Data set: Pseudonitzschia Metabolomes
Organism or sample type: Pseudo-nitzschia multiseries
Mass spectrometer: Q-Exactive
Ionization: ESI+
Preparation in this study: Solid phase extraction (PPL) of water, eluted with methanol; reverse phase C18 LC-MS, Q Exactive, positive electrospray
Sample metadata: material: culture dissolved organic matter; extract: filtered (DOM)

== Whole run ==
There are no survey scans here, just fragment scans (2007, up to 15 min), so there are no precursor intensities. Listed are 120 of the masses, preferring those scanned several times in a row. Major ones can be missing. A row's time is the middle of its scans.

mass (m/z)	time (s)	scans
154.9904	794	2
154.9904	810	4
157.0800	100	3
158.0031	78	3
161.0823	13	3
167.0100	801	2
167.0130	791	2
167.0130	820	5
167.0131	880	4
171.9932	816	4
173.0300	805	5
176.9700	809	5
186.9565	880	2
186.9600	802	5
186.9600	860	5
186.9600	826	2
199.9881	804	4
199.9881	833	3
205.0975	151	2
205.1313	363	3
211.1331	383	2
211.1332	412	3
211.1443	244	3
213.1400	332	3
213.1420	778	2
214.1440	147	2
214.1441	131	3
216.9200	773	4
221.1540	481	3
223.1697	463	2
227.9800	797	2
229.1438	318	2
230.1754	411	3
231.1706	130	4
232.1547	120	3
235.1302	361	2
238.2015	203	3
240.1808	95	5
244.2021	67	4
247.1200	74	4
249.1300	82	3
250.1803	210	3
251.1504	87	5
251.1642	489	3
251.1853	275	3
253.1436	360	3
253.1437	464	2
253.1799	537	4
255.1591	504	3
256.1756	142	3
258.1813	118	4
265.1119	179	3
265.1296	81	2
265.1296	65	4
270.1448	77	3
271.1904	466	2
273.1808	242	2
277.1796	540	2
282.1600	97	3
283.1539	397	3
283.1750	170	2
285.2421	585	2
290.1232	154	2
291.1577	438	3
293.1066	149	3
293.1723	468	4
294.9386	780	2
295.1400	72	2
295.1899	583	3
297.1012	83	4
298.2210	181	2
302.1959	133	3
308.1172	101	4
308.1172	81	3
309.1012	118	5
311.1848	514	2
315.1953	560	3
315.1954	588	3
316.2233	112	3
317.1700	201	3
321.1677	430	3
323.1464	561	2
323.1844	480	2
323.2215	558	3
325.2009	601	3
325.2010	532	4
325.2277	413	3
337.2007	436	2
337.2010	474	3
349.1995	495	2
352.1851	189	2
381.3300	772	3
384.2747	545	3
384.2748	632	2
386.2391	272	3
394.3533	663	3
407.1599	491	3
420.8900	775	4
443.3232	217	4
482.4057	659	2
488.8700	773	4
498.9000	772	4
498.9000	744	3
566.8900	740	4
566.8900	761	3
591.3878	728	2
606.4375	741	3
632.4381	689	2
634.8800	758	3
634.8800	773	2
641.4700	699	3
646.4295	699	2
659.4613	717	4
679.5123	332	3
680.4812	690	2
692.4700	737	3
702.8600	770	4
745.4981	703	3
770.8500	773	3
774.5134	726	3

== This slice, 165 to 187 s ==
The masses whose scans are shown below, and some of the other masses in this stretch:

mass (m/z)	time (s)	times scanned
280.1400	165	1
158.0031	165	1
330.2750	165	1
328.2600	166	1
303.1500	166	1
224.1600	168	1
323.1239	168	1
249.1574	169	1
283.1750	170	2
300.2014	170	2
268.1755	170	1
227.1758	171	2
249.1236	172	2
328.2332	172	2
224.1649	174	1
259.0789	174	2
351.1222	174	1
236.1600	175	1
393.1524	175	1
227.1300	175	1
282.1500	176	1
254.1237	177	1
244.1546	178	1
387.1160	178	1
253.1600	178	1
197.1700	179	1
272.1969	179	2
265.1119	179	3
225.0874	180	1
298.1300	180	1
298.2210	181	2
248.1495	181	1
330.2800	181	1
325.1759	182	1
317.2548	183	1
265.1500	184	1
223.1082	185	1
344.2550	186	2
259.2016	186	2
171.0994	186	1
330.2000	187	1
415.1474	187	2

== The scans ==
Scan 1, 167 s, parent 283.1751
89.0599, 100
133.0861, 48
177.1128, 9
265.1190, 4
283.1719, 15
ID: [M+H]+ of Hexaethylene glycol (C12H26O7); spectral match. OCCOCCOCCOCCOCCOCCO.
Annotated peaks: 177.1128 C8H17O4+ from *CCOCCOCCOCCO | 133.0861 C6H13O3+ from *CCOCCOCCO | 89.0599 C4H9O2+ from *CCOCCO

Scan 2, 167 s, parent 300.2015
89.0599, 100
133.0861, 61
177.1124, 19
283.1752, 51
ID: Elutes with scan 1, and the two masses fit one molecule, C12H26O7, as [M+H]+ there and [M+NH4]+ here. C12H26O7, seen as [M+NH4]+; assigned to Hexaethylene glycol, OCCOCCOCCOCCOCCOCCO. (p = 0.95). Likely class: Organooxygen compounds.
Annotated peaks: 283.1752 C12H27O7+ | 133.0861 C6H13O3+ from *CCOCCOCCO | 89.0599 C4H9O2+ from *CCOCCO
Structure candidates for C12H26O7 [M+NH4]+, most likely first: Hexaethylene glycol, OCCOCCOCCOCCOCCOCCO: 0.95 | other: 0.05

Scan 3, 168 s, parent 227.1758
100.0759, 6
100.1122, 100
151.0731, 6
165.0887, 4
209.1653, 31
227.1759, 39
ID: Ion formula C12H23N2O2+; adduct and structure open. (p = 1.00).
Annotated peaks: 227.1759 precursor | 209.1653 C12H21N2O+ | 100.1122 C6H14N+ | 100.0759 C5H10NO+

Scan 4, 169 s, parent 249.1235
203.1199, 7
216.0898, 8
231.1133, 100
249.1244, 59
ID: Likely formula C13H16N2O3 ([M+H]+, ion C13H17N2O3+). (p = 0.89).
Annotated peaks: 249.1244 precursor | 231.1133 C13H15N2O2+
Structure candidates for C13H16N2O3 [M+H]+, most likely first: Cc1c(N)c(O)c2c(C)c3n(c2c1O)CCC3O: 0.05 | Cc1c(CO)c2c(n1C)C(=O)C=C(N(C)C)C2=O: 0.05 | CC1=C(N2CC2)C(=O)C(CCO)=C(N2CC2)C1=O: 0.03 | other: 0.87

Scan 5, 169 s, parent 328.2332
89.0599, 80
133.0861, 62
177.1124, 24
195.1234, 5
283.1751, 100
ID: Tentatively CCOCCOCCOCCOCCOCCOCCO (C14H30O7, [M+NH4]+). (p = 0.63).
Annotated peaks: 283.1751 C12H27O7+ | 195.1234 C8H19O5+ | 177.1124 C8H17O4+ | 133.0861 C6H13O3+ | 89.0599 C4H9O2+
Structure candidates for C14H30O7 [M+NH4]+, most likely first: CCOCCOCCOCCOCCOCCOCCO: 0.63 | other: 0.37

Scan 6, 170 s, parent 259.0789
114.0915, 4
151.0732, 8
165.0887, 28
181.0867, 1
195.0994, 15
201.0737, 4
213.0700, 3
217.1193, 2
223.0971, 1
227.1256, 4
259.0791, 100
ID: Likely formula C9H16O7 ([M+Na]+, ion C9H16NaO7+). This ion alone may not settle the call. (p = 0.79).
Annotated peaks: 259.0791 precursor | 201.0737 C7H14NaO5+ | 151.0732 C7H12NaO2+

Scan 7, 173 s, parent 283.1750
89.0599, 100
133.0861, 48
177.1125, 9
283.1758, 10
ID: Putatively Hexaethylene glycol (C12H26O7, [M+H]+): OCCOCCOCCOCCOCCOCCO.
Annotated peaks: 283.1758 precursor | 177.1125 C8H17O4+ from *CCOCCOCCOCCO | 133.0861 C6H13O3+ from *CCOCCOCCO | 89.0599 C4H9O2+ from *CCOCCO

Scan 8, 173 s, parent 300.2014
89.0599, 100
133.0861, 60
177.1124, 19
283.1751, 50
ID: Elutes with scan 1, and the two masses fit one molecule, C12H26O7, as [M+H]+ there and [M+NH4]+ here. C12H26O7, seen as [M+NH4]+; assigned to Hexaethylene glycol, OCCOCCOCCOCCOCCOCCO. (p = 0.95).
Annotated peaks: 283.1751 C12H27O7+ | 133.0861 C6H13O3+ from *CCOCCOCCO | 89.0599 C4H9O2+ from *CCOCCO
Structure candidates for C12H26O7 [M+NH4]+, most likely first: Hexaethylene glycol, OCCOCCOCCOCCOCCOCCO: 0.95 | other: 0.05

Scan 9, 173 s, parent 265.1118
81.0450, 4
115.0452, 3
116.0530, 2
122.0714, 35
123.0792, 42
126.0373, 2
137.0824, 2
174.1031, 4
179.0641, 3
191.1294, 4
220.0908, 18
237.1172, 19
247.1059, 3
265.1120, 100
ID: Ion formula C12H17N4OS+; adduct and structure open. (p = 0.93).
Annotated peaks: 265.1120 precursor | 237.1172 C11H17N4S+ | 220.0908 C11H14N3S+ | 191.1294 C10H15N4+ | 179.0641 C9H11N2S+ | 174.1031 C10H12N3+ | 137.0824 C6H9N4+ | 126.0373 C6H8NS+ | 123.0792 C6H9N3+• | 122.0714 C6H8N3+ | 116.0530 C5H10NS+ | 81.0450 C4H5N2+

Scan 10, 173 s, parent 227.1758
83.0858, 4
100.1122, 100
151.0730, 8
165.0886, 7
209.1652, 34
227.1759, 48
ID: Ion formula C12H23N2O2+; adduct and structure open. (p = 1.00).
Annotated peaks: 227.1759 precursor | 209.1652 C12H21N2O+ | 100.1122 C6H14N+ | 83.0858 C6H11+

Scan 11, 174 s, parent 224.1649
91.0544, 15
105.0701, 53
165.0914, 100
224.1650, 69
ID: Ion formula C13H22NO2+; adduct and structure open. (p = 1.00).
Annotated peaks: 224.1650 precursor | 165.0914 C10H13O2+ | 105.0701 C8H9+ | 91.0544 C7H7+

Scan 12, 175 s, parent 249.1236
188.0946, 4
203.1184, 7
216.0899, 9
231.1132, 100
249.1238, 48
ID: Likely formula C13H16N2O3 ([M+H]+, ion C13H17N2O3+). (p = 0.95).
Annotated peaks: 249.1238 precursor | 231.1132 C13H15N2O2+ | 203.1184 C12H15N2O+

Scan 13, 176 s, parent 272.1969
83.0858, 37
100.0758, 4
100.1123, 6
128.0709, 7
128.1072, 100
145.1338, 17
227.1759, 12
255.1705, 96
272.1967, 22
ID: Ion formula C13H26N3O3+; adduct and structure open. (p = 0.96).
Annotated peaks: 272.1967 precursor | 255.1705 C13H23N2O3+ | 227.1759 C12H23N2O2+ | 145.1338 C7H17N2O+ | 128.1072 C7H14NO+ | 128.0709 C6H10NO2+ | 100.1123 C6H14N+ | 100.0758 C5H10NO+ | 83.0858 C6H11+

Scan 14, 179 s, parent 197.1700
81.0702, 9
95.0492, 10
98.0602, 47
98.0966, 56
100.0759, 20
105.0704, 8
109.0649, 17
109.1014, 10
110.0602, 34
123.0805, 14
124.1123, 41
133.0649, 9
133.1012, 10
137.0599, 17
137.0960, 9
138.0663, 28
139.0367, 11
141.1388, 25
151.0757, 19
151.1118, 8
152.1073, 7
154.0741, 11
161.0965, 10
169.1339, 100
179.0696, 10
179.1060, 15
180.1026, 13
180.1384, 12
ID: No formula scored well. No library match.

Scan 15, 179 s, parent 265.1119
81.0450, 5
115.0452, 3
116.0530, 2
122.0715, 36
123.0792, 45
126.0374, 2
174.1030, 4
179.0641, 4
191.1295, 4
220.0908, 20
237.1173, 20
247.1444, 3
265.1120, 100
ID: Ion formula C12H17N4OS+; adduct and structure open. (p = 0.93).
Annotated peaks: 265.1120 precursor | 237.1173 C11H17N4S+ | 220.0908 C11H14N3S+ | 191.1295 C10H15N4+ | 179.0641 C9H11N2S+ | 174.1030 C10H12N3+ | 126.0374 C6H8NS+ | 123.0792 C6H9N3+• | 122.0715 C6H8N3+ | 116.0530 C5H10NS+ | 81.0450 C4H5N2+

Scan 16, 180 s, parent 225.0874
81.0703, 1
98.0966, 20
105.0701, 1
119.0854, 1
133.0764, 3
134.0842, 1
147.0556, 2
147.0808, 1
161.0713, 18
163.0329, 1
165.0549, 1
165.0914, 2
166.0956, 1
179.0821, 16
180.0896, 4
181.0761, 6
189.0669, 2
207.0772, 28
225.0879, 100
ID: Likely formula C10H12N2O4 ([M+H]+, ion C10H13N2O4+). (p = 0.90).
Annotated peaks: 225.0879 precursor | 207.0772 C10H11N2O3+ | 189.0669 C10H9N2O2+ | 180.0896 C9H12N2O2+• | 179.0821 C9H11N2O2+ | 165.0549 C9H9O3+ | 161.0713 C9H9N2O+ | 147.0556 C8H7N2O+ | 133.0764 C8H9N2+ | 119.0854 C9H11+ | 105.0701 C8H9+ | 81.0703 C6H9+

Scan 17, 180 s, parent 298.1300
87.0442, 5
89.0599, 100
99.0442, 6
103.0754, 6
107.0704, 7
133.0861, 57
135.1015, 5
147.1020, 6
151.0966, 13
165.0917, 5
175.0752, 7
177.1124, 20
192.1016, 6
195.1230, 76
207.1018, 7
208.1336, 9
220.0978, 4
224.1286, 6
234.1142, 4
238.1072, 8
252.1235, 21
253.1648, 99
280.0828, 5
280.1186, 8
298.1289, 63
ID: Best ion formula, uncertain: C14H20NO6+. (p = 0.74).
Annotated peaks: 298.1289 precursor | 280.1186 C14H18NO5+ | 252.1235 C13H18NO4+ | 238.1072 C12H16NO4+ | 224.1286 C12H18NO3+ | 220.0978 C12H14NO3+ | 208.1336 C12H18NO2+ | 207.1018 C12H15O3+ | 192.1016 C11H14NO2+ | 177.1124 C8H17O4+ | 175.0752 C11H11O2+ | 165.0917 C10H13O2+ | 151.0966 C6H15O4+ | 147.1020 C7H15O3+ | 135.1015 C6H15O3+ | 133.0861 C6H13O3+ | 107.0704 C4H11O3+ | 103.0754 C5H11O2+ | 99.0442 C5H7O2+ | 89.0599 C4H9O2+ | 87.0442 C4H7O2+

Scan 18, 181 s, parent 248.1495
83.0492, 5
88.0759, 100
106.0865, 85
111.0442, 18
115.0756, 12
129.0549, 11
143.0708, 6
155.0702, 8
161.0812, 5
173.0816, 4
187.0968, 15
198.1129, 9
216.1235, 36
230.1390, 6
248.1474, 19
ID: Likely formula C11H21NO5 ([M+H]+, ion C11H22NO5+). (p = 1.00).
Annotated peaks: 248.1474 precursor | 230.1390 C11H20NO4+ | 216.1235 C10H18NO4+ | 198.1129 C10H16NO3+ | 187.0968 C9H15O4+ | 173.0816 C8H13O4+ | 161.0812 C7H13O4+ | 155.0702 C8H11O3+ | 143.0708 C7H11O3+ | 129.0549 C6H9O3+ | 115.0756 C6H11O2+ | 111.0442 C6H7O2+ | 106.0865 C4H12NO2+ | 88.0759 C4H10NO+ | 83.0492 C5H7O+
Structure candidates for C11H21NO5 [M+H]+, most likely first: 7-[bis(2-hydroxyethyl)amino]-7-oxoheptanoic acid, O=C(O)CCCCCC(=O)N(CCO)CCO: 0.08 | O=C(O)CCCCCC(=O)OCCNCCO (in silico): 0.06 | other: 0.86

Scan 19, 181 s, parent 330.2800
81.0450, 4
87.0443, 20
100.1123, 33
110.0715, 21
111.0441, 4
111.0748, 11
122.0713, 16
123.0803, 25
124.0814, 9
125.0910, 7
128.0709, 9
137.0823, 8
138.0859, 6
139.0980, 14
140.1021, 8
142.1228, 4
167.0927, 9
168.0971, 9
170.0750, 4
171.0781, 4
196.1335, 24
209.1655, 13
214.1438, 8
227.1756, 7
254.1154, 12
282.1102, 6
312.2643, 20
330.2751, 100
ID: Fragments with one fitting formula: 142.1228 C8H16NO+, 128.0709 C6H10NO2+, 123.0803 C8H11O+, 122.0713 C6H8N3+, 111.0441 C6H7O2+, 110.0715 C5H8N3+, 100.1123 C6H14N+, 87.0443 C4H7O2+, 81.0450 C4H5N2+. Possible markers: 110.0715 (histidine immonium). No formula scored well. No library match.

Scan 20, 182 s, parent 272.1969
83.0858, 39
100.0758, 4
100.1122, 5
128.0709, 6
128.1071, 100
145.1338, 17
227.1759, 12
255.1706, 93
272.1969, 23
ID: Ion formula C13H26N3O3+; adduct and structure open. (p = 0.96).
Annotated peaks: 272.1969 precursor | 255.1706 C13H23N2O3+ | 227.1759 C12H23N2O2+ | 145.1338 C7H17N2O+ | 128.1071 C7H14NO+ | 128.0709 C6H10NO2+ | 100.1122 C6H14N+ | 100.0758 C5H10NO+ | 83.0858 C6H11+

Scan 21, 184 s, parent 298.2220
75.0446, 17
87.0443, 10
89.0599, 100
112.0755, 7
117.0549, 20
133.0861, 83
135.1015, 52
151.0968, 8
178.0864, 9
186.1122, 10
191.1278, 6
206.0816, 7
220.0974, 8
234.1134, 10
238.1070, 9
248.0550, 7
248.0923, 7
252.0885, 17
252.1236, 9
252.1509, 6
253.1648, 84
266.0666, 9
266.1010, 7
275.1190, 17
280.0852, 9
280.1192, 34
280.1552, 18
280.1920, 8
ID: Likely formula C13H28O6 ([M+NH4]+, ion C13H32NO6+). (p = 0.84).
Annotated peaks: 253.1648 C11H25O6+ | 151.0968 C6H15O4+ | 135.1015 C6H15O3+ | 133.0861 C6H13O3+ | 117.0549 C5H9O3+ | 89.0599 C4H9O2+ | 87.0443 C4H7O2+ | 75.0446 C3H7O2+

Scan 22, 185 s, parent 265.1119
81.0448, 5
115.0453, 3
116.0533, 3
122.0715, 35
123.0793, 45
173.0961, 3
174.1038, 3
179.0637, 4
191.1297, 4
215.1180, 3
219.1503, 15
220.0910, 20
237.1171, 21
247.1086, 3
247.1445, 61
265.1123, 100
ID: Best ion formula, uncertain: C12H17N4OS+. (p = 0.60).
Annotated peaks: 265.1123 precursor | 237.1171 C11H17N4S+ | 220.0910 C11H14N3S+ | 191.1297 C10H15N4+ | 179.0637 C9H11N2S+ | 123.0793 C6H9N3+• | 122.0715 C6H8N3+ | 116.0533 C5H10NS+ | 81.0448 C4H5N2+

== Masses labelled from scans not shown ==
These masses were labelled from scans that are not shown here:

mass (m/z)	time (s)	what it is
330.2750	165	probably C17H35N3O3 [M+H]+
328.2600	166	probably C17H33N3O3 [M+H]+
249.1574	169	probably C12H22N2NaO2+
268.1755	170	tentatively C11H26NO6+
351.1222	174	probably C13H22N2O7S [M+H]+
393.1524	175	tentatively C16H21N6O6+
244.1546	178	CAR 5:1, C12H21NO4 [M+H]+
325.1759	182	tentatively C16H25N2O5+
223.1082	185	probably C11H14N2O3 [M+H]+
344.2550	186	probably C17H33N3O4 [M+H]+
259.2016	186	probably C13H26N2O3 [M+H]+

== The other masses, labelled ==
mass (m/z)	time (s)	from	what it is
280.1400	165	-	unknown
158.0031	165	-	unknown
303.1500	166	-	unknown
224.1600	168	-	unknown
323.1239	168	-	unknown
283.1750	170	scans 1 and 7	putatively Hexaethylene glycol, C12H26O7 [M+H]+, usually a lab contaminant
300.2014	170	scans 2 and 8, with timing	probably [M+NH4]+ of the molecule that gives 283.1750 (putatively Hexaethylene glycol), usually a lab contaminant
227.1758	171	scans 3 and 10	C12H23N2O2+
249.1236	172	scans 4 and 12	probably C13H16N2O3 [M+H]+
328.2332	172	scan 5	tentatively CCOCCOCCOCCOCCOCCOCCO, C14H30O7 [M+NH4]+, usually a lab contaminant
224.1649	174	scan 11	C13H22NO2+
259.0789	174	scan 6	probably C9H16O7 [M+Na]+
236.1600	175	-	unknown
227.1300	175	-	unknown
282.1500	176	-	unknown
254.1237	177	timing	probably [M+NH4]+ of the molecule that gives 259.0789 (C9H16O7)
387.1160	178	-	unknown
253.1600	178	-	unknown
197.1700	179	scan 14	unknown
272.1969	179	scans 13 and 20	C13H26N3O3+
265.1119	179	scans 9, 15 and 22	C12H17N4OS+
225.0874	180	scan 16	probably C10H12N2O4 [M+H]+
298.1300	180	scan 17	tentatively C14H20NO6+
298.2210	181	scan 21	probably C13H28O6 [M+NH4]+
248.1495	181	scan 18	probably C11H21NO5 [M+H]+
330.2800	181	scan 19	unknown
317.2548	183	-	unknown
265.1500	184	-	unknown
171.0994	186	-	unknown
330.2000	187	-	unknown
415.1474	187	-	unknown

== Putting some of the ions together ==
- At 170 s, 2 masses probably come from one molecule, putatively Hexaethylene glycol (C12H26O7), usually a lab contaminant: 283.1750 [M+H]+ and 300.2014 [M+NH4]+.
- At 174 s, 2 masses probably come from one molecule, C9H16O7: 259.0789 [M+Na]+ and 254.1237 [M+NH4]+.